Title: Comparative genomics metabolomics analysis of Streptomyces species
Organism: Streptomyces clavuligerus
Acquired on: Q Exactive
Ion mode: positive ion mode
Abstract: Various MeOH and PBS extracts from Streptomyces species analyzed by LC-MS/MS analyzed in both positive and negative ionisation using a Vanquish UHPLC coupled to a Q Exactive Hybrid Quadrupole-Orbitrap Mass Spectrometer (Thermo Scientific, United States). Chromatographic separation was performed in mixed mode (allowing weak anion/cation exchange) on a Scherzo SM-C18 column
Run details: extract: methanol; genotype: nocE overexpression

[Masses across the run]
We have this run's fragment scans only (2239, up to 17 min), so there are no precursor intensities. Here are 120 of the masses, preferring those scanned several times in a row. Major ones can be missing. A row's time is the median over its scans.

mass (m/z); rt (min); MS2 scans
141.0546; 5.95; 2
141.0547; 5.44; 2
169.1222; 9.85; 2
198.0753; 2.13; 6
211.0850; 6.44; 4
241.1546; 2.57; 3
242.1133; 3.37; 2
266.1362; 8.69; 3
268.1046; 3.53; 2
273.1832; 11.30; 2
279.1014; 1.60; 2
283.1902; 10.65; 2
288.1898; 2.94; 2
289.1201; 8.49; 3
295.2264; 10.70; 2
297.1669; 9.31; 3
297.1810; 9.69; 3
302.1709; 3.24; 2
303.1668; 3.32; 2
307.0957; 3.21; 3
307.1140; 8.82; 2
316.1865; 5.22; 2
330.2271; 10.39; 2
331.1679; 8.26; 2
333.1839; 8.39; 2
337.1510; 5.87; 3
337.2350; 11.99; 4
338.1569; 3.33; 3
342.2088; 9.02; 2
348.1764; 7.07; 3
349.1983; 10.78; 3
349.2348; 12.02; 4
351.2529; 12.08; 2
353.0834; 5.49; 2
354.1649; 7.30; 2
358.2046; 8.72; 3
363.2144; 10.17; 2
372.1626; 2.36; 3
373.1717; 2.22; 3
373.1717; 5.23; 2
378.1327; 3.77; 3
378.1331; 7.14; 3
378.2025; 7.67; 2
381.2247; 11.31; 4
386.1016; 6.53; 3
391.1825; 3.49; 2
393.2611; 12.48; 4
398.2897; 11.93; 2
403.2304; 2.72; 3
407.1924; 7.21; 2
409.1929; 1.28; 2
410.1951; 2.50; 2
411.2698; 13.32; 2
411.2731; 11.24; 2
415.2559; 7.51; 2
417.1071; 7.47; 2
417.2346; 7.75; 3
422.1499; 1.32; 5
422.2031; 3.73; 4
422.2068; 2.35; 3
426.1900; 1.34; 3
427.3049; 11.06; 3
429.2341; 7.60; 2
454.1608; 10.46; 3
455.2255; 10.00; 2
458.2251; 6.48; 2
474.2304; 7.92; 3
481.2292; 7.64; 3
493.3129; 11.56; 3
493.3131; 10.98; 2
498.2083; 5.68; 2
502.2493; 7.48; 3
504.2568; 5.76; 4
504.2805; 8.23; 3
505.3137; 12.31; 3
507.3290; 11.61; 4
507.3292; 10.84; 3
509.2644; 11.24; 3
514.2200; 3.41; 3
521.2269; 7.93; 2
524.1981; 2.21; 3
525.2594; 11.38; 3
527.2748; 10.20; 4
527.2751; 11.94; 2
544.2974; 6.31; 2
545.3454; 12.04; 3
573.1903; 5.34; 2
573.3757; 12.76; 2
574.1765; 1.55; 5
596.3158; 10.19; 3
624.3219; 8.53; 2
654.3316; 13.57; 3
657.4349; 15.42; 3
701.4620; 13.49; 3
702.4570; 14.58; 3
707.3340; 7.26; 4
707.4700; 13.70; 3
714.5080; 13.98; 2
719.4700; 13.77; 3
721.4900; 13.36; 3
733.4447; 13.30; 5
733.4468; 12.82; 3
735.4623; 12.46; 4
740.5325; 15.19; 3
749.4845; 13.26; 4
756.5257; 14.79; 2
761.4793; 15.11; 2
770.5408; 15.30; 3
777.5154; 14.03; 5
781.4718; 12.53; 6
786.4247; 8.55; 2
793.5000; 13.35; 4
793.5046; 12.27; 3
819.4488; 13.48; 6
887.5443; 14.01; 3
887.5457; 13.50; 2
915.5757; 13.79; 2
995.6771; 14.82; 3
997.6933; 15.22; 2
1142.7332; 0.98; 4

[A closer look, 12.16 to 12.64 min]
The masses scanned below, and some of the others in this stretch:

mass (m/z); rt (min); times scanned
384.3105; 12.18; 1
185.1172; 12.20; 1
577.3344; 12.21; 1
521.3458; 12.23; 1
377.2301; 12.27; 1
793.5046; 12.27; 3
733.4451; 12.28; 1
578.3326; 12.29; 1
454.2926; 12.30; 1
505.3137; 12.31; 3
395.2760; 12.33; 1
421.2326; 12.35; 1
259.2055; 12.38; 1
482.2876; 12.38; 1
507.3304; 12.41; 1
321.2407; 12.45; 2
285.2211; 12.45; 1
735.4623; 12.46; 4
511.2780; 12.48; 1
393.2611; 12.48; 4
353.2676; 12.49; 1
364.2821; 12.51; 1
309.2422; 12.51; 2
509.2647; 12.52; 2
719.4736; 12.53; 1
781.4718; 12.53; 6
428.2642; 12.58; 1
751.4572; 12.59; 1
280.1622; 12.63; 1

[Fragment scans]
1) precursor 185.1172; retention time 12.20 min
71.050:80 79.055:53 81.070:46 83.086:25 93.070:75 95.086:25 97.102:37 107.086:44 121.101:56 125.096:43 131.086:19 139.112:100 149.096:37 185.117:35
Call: Likely formula C10H16O3 ([M+H]+, ion C10H17O3+).
Annotated peaks:
  185.117 precursor
  149.096 C10H13O+
  139.112 C9H15O+
  131.086 C10H11+
  125.096 C8H13O+
  121.101 C9H13+
  107.086 C8H11+
  97.102 C7H13+
  95.086 C7H11+
  93.070 C7H9+
  83.086 C6H11+
  81.070 C6H9+
  79.055 C6H7+
  71.050 C4H7O+

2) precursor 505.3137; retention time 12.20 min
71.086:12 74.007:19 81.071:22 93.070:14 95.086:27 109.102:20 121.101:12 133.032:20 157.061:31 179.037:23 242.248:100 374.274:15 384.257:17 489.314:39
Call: By mass alone: 157.061 C6H9N2O3+, 121.101 C9H13+, 109.102 C8H13+, 95.086 C7H11+, 93.070 C7H9+, 71.086 C5H11+.

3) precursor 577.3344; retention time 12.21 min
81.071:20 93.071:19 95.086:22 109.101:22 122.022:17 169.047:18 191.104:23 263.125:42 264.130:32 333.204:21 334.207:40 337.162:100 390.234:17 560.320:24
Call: By mass alone: 109.101 C8H13+, 95.086 C7H11+, 93.071 C7H9+.

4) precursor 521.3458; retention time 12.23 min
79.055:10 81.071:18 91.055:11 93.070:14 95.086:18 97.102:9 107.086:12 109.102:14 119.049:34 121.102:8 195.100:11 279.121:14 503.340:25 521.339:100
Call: By mass alone: 121.102 C9H13+, 109.102 C8H13+, 107.086 C8H11+, 97.102 C7H13+, 95.086 C7H11+, 93.070 C7H9+, 91.055 C7H7+, 81.071 C6H9+. Commonly read as 91.055 (benzyl or tropylium), though other structures fit.

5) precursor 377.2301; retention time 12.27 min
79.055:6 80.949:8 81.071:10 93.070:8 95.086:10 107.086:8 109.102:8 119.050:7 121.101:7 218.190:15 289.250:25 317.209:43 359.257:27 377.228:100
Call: Likely formula C20H34O5 ([M+Na]+, ion C20H34NaO5+).
Annotated peaks:
  377.228 precursor
  317.209 C18H30NaO3+
  289.250 C18H34NaO+
  121.101 C9H13+
  119.050 C8H7O+
  109.102 C8H13+
  107.086 C8H11+
  95.086 C7H11+
  93.070 C7H9+
  81.071 C6H9+
  79.055 C6H7+

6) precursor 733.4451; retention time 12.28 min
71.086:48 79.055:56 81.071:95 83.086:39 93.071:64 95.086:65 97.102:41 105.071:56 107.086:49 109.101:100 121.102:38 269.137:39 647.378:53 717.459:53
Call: By mass alone: 109.101 C8H13+, 107.086 C8H11+, 105.071 C8H9+, 95.086 C7H11+.

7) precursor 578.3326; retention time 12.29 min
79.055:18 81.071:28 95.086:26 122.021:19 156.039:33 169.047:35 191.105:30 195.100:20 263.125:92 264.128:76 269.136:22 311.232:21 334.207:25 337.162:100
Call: By mass alone: 95.086 C7H11+.

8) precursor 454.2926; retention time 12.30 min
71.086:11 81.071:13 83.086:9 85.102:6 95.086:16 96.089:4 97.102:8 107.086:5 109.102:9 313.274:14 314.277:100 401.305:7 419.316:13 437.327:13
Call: Tentative composition C21H45NO7P+.

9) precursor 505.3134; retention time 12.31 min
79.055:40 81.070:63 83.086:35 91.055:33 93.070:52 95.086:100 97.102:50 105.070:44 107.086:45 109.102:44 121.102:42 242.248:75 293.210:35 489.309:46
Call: By mass alone: 121.102 C9H13+, 109.102 C8H13+, 107.086 C8H11+, 105.070 C8H9+, 97.102 C7H13+, 95.086 C7H11+, 93.070 C7H9+, 91.055 C7H7+, 81.070 C6H9+. Commonly read as 91.055 (benzyl or tropylium), though other structures fit.

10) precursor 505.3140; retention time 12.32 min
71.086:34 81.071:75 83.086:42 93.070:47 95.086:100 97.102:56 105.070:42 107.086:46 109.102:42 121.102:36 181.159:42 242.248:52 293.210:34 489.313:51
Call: By mass alone: 121.102 C9H13+, 109.102 C8H13+, 107.086 C8H11+, 105.070 C8H9+, 97.102 C7H13+, 95.086 C7H11+, 93.070 C7H9+.

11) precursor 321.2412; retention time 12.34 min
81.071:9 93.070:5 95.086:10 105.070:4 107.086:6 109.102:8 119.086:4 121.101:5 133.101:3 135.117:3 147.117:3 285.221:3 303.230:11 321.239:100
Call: Neutral losses: H2O to 303.230, 2 H2O to 285.221. By mass alone: 147.117 C11H15+, 135.117 C10H15+, 133.101 C10H13+, 121.101 C9H13+, 119.086 C9H11+, 109.102 C8H13+, 107.086 C8H11+, 105.070 C8H9+, 95.086 C7H11+, 93.070 C7H9+.

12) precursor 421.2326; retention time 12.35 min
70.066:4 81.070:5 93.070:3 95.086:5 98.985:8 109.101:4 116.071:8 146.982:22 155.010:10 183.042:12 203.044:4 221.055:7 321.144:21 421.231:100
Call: By mass alone: 116.071 C5H10NO2+, 109.101 C8H13+, 95.086 C7H11+, 93.070 C7H9+, 81.070 C6H9+.

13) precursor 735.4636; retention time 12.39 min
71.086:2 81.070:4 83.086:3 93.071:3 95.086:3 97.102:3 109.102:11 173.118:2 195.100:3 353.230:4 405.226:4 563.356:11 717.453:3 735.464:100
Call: Neutral losses: H2O to 717.453. By mass alone: 173.118 C9H17O3+, 109.102 C8H13+, 97.102 C7H13+, 81.070 C6H9+.

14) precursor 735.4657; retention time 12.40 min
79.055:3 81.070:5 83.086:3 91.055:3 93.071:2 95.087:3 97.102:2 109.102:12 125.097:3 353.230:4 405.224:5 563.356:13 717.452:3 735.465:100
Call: Tentative composition C41H67O11+. This scan alone may not settle the call.
Annotated peaks:
  735.465 precursor
  125.097 C8H13O+
  109.102 C8H13+
  97.102 C7H13+
  95.087 C7H11+
  93.071 C7H9+
  91.055 C7H7+
  83.086 C6H11+
  81.070 C6H9+
  79.055 C6H7+

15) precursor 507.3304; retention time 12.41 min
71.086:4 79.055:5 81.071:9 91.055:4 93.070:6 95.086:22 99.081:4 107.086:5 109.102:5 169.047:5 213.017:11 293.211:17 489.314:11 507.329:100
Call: By mass alone: 109.102 C8H13+, 107.086 C8H11+, 99.081 C6H11O+, 95.086 C7H11+, 93.070 C7H9+, 91.055 C7H7+, 79.055 C6H7+. Commonly read as 91.055 (benzyl or tropylium), though other structures fit.

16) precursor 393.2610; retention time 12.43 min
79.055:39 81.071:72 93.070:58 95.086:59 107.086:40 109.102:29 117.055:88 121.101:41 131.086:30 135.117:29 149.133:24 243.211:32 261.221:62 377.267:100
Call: Tentative composition C21H38NaO5+. The call may need more than this one scan.
Annotated peaks:
  261.221 C18H29O+
  243.211 C18H27+
  149.133 C11H17+
  135.117 C10H15+
  131.086 C10H11+
  121.101 C9H13+
  117.055 C5H9O3+
  109.102 C8H13+
  107.086 C8H11+
  95.086 C7H11+
  93.070 C7H9+
  81.071 C6H9+
  79.055 C6H7+

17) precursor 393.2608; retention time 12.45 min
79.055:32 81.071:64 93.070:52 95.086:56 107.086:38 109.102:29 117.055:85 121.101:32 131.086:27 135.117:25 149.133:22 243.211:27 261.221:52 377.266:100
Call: By mass alone: 149.133 C11H17+, 135.117 C10H15+, 131.086 C10H11+, 121.101 C9H13+, 117.055 C5H9O3+, 109.102 C8H13+, 107.086 C8H11+, 95.086 C7H11+, 93.070 C7H9+.

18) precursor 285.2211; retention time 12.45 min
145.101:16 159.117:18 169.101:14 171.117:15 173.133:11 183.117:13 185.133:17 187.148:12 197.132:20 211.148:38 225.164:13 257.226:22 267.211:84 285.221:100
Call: Composition C20H29O+; not identified further.
Annotated peaks:
  285.221 precursor
  267.211 C20H27+
  257.226 C19H29+
  225.164 C17H21+
  211.148 C16H19+
  197.132 C15H17+
  187.148 C14H19+
  185.133 C14H17+
  183.117 C14H15+
  173.133 C13H17+
  171.117 C13H15+
  169.101 C13H13+
  159.117 C12H15+
  145.101 C11H13+

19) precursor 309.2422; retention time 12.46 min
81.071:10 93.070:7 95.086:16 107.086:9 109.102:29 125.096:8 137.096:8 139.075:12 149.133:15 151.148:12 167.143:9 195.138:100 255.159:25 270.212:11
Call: Composition C19H33O3+; not identified further.
Annotated peaks:
  195.138 C12H19O2+
  167.143 C11H19O+
  151.148 C11H19+
  149.133 C11H17+
  139.075 C8H11O2+
  137.096 C9H13O+
  125.096 C8H13O+
  109.102 C8H13+
  107.086 C8H11+
  95.086 C7H11+
  93.070 C7H9+
  81.071 C6H9+

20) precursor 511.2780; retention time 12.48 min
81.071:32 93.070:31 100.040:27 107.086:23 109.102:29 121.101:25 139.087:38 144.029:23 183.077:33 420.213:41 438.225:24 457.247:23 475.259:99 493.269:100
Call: Likely formula C29H38N2O6 ([M+H]+, ion C29H39N2O6+).
Annotated peaks:
  493.269 C29H37N2O5+
  475.259 C29H35N2O4+
  457.247 C26H35NO6+•
  183.077 C8H11N2O3+
  144.029 C5H6NO4+
  139.087 C7H11N2O+
  121.101 C9H13+
  109.102 C8H13+
  107.086 C8H11+
  100.040 C4H6NO2+
  93.070 C7H9+
  81.071 C6H9+

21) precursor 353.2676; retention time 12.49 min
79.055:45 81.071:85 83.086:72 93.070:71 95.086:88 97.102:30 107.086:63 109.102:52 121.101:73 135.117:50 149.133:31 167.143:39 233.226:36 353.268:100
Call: Probably MG 18:3, C21H36O4, as [M+H]+.
Annotated peaks:
  353.268 precursor
  233.226 C17H29+
  167.143 C11H19O+
  149.133 C11H17+
  135.117 C10H15+
  121.101 C9H13+
  109.102 C8H13+
  107.086 C8H11+
  97.102 C7H13+
  95.086 C7H11+
  93.070 C7H9+
  83.086 C6H11+
  81.071 C6H9+
  79.055 C6H7+

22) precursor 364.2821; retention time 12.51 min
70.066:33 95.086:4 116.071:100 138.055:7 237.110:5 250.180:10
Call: By mass alone: 138.055 C7H8NO2+, 116.071 C5H10NO2+.

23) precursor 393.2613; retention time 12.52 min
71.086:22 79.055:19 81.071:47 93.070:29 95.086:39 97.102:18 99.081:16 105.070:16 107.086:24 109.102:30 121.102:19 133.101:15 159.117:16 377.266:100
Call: By mass alone: 159.117 C12H15+, 133.101 C10H13+, 121.102 C9H13+, 109.102 C8H13+, 107.086 C8H11+, 105.070 C8H9+, 97.102 C7H13+, 95.086 C7H11+, 93.070 C7H9+.

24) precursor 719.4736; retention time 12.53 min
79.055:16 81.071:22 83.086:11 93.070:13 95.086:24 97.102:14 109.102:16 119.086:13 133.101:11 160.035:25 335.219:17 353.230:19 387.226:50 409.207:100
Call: By mass alone: 133.101 C10H13+, 119.086 C9H11+, 109.102 C8H13+, 97.102 C7H13+, 95.086 C7H11+, 93.070 C7H9+, 83.086 C6H11+.

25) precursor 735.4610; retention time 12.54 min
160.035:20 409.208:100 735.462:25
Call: Tentative formulas, best first: C34H68N2NaO13+ 0.09.

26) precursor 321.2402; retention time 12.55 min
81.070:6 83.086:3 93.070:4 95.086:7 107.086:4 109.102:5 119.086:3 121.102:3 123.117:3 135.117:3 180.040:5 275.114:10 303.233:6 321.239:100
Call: Tentative composition C18H34NaO3+. This ion alone may not settle the call.
Annotated peaks:
  321.239 precursor
  135.117 C10H15+
  123.117 C9H15+
  121.102 C9H13+
  119.086 C9H11+
  109.102 C8H13+
  107.086 C8H11+
  95.086 C7H11+
  93.070 C7H9+
  83.086 C6H11+
  81.070 C6H9+

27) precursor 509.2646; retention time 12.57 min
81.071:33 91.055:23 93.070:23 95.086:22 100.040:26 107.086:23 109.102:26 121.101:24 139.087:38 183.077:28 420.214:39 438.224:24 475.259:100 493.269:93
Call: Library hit: C1(C(C)=O)C(C)CC2C1C=CC1C3CC=CC(=O)NCCC(O)c4[nH]c(O)c(c4O)C(=O)C=CC3CC12; C29H36N2O6; [M+H]+.
Annotated peaks:
  183.077 C8H11N2O3+
  139.087 C7H11N2O+
  121.101 C9H13+
  109.102 C8H13+
  107.086 C8H11+
  100.040 C4H6NO2+
  95.086 C7H11+
  93.070 C7H9+
  91.055 C7H7+
  81.071 C6H9+

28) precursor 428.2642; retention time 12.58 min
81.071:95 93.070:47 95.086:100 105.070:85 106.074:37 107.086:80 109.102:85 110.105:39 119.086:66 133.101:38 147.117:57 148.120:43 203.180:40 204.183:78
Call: Likely formula C22H34O7 ([M+NH4]+, ion C22H38NO7+).
Annotated peaks:
  203.180 C15H23+
  147.117 C11H15+
  133.101 C10H13+
  119.086 C9H11+
  109.102 C8H13+
  107.086 C8H11+
  105.070 C8H9+
  95.086 C7H11+
  93.070 C7H9+
  81.071 C6H9+

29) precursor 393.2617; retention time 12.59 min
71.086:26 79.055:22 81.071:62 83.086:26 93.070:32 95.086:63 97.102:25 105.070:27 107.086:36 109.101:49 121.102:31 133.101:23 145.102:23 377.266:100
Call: By mass alone: 145.102 C11H13+, 133.101 C10H13+, 121.102 C9H13+, 109.101 C8H13+, 107.086 C8H11+, 105.070 C8H9+, 97.102 C7H13+, 95.086 C7H11+, 93.070 C7H9+.

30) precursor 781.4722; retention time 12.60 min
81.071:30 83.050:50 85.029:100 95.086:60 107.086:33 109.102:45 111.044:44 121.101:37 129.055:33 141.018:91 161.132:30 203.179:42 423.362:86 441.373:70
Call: Likely formula C42H68O13 ([M+H]+, ion C42H69O13+).
Annotated peaks:
  441.373 C30H49O2+
  423.362 C30H47O+
  203.179 C15H23+
  161.132 C12H17+
  141.018 C6H5O4+
  129.055 C6H9O3+
  121.101 C9H13+
  111.044 C6H7O2+
  109.102 C8H13+
  107.086 C8H11+
  95.086 C7H11+
  85.029 C4H5O2+
  83.050 C5H7O+
  81.071 C6H9+

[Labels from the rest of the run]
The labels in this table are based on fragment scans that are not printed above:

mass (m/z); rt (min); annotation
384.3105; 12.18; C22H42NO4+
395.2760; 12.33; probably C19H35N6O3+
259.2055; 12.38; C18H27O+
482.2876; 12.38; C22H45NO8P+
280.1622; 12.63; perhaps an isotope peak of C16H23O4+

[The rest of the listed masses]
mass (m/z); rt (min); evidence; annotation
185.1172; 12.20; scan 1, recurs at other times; probably C10H16O3 [M+H]+ (perhaps background, or a peak's tail)
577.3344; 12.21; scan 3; unassigned
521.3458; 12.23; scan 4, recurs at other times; unassigned (perhaps background, or a peak's tail)
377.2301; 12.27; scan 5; probably C20H34O5 [M+Na]+
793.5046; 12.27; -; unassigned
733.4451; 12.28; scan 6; unassigned
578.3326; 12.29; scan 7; unassigned
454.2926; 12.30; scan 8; tentatively C21H45NO7P+
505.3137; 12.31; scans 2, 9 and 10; unassigned
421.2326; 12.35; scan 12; unassigned
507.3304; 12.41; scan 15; unassigned
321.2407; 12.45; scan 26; tentatively C18H34NaO3+
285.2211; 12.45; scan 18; C20H29O+
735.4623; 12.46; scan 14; tentatively C41H67O11+
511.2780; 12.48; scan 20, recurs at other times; probably C29H38N2O6 [M+H]+ (perhaps background, or a peak's tail)
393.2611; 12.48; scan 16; tentatively C21H38NaO5+
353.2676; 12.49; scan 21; likely MG 18:3, C21H36O4 [M+H]+
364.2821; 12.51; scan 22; unassigned
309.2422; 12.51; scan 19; C19H33O3+
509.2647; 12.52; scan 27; putatively CC(=O)C1C(C)CC2C1C=CC1C3CC=CC(=O)NCCC(O)c4[nH]c(O)c(c4O)C(=O)C=CC3CC12, C29H36N2O6 [M+H]+
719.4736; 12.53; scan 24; unassigned
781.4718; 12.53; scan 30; probably C42H68O13 [M+H]+
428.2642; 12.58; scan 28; probably C22H34O7 [M+NH4]+
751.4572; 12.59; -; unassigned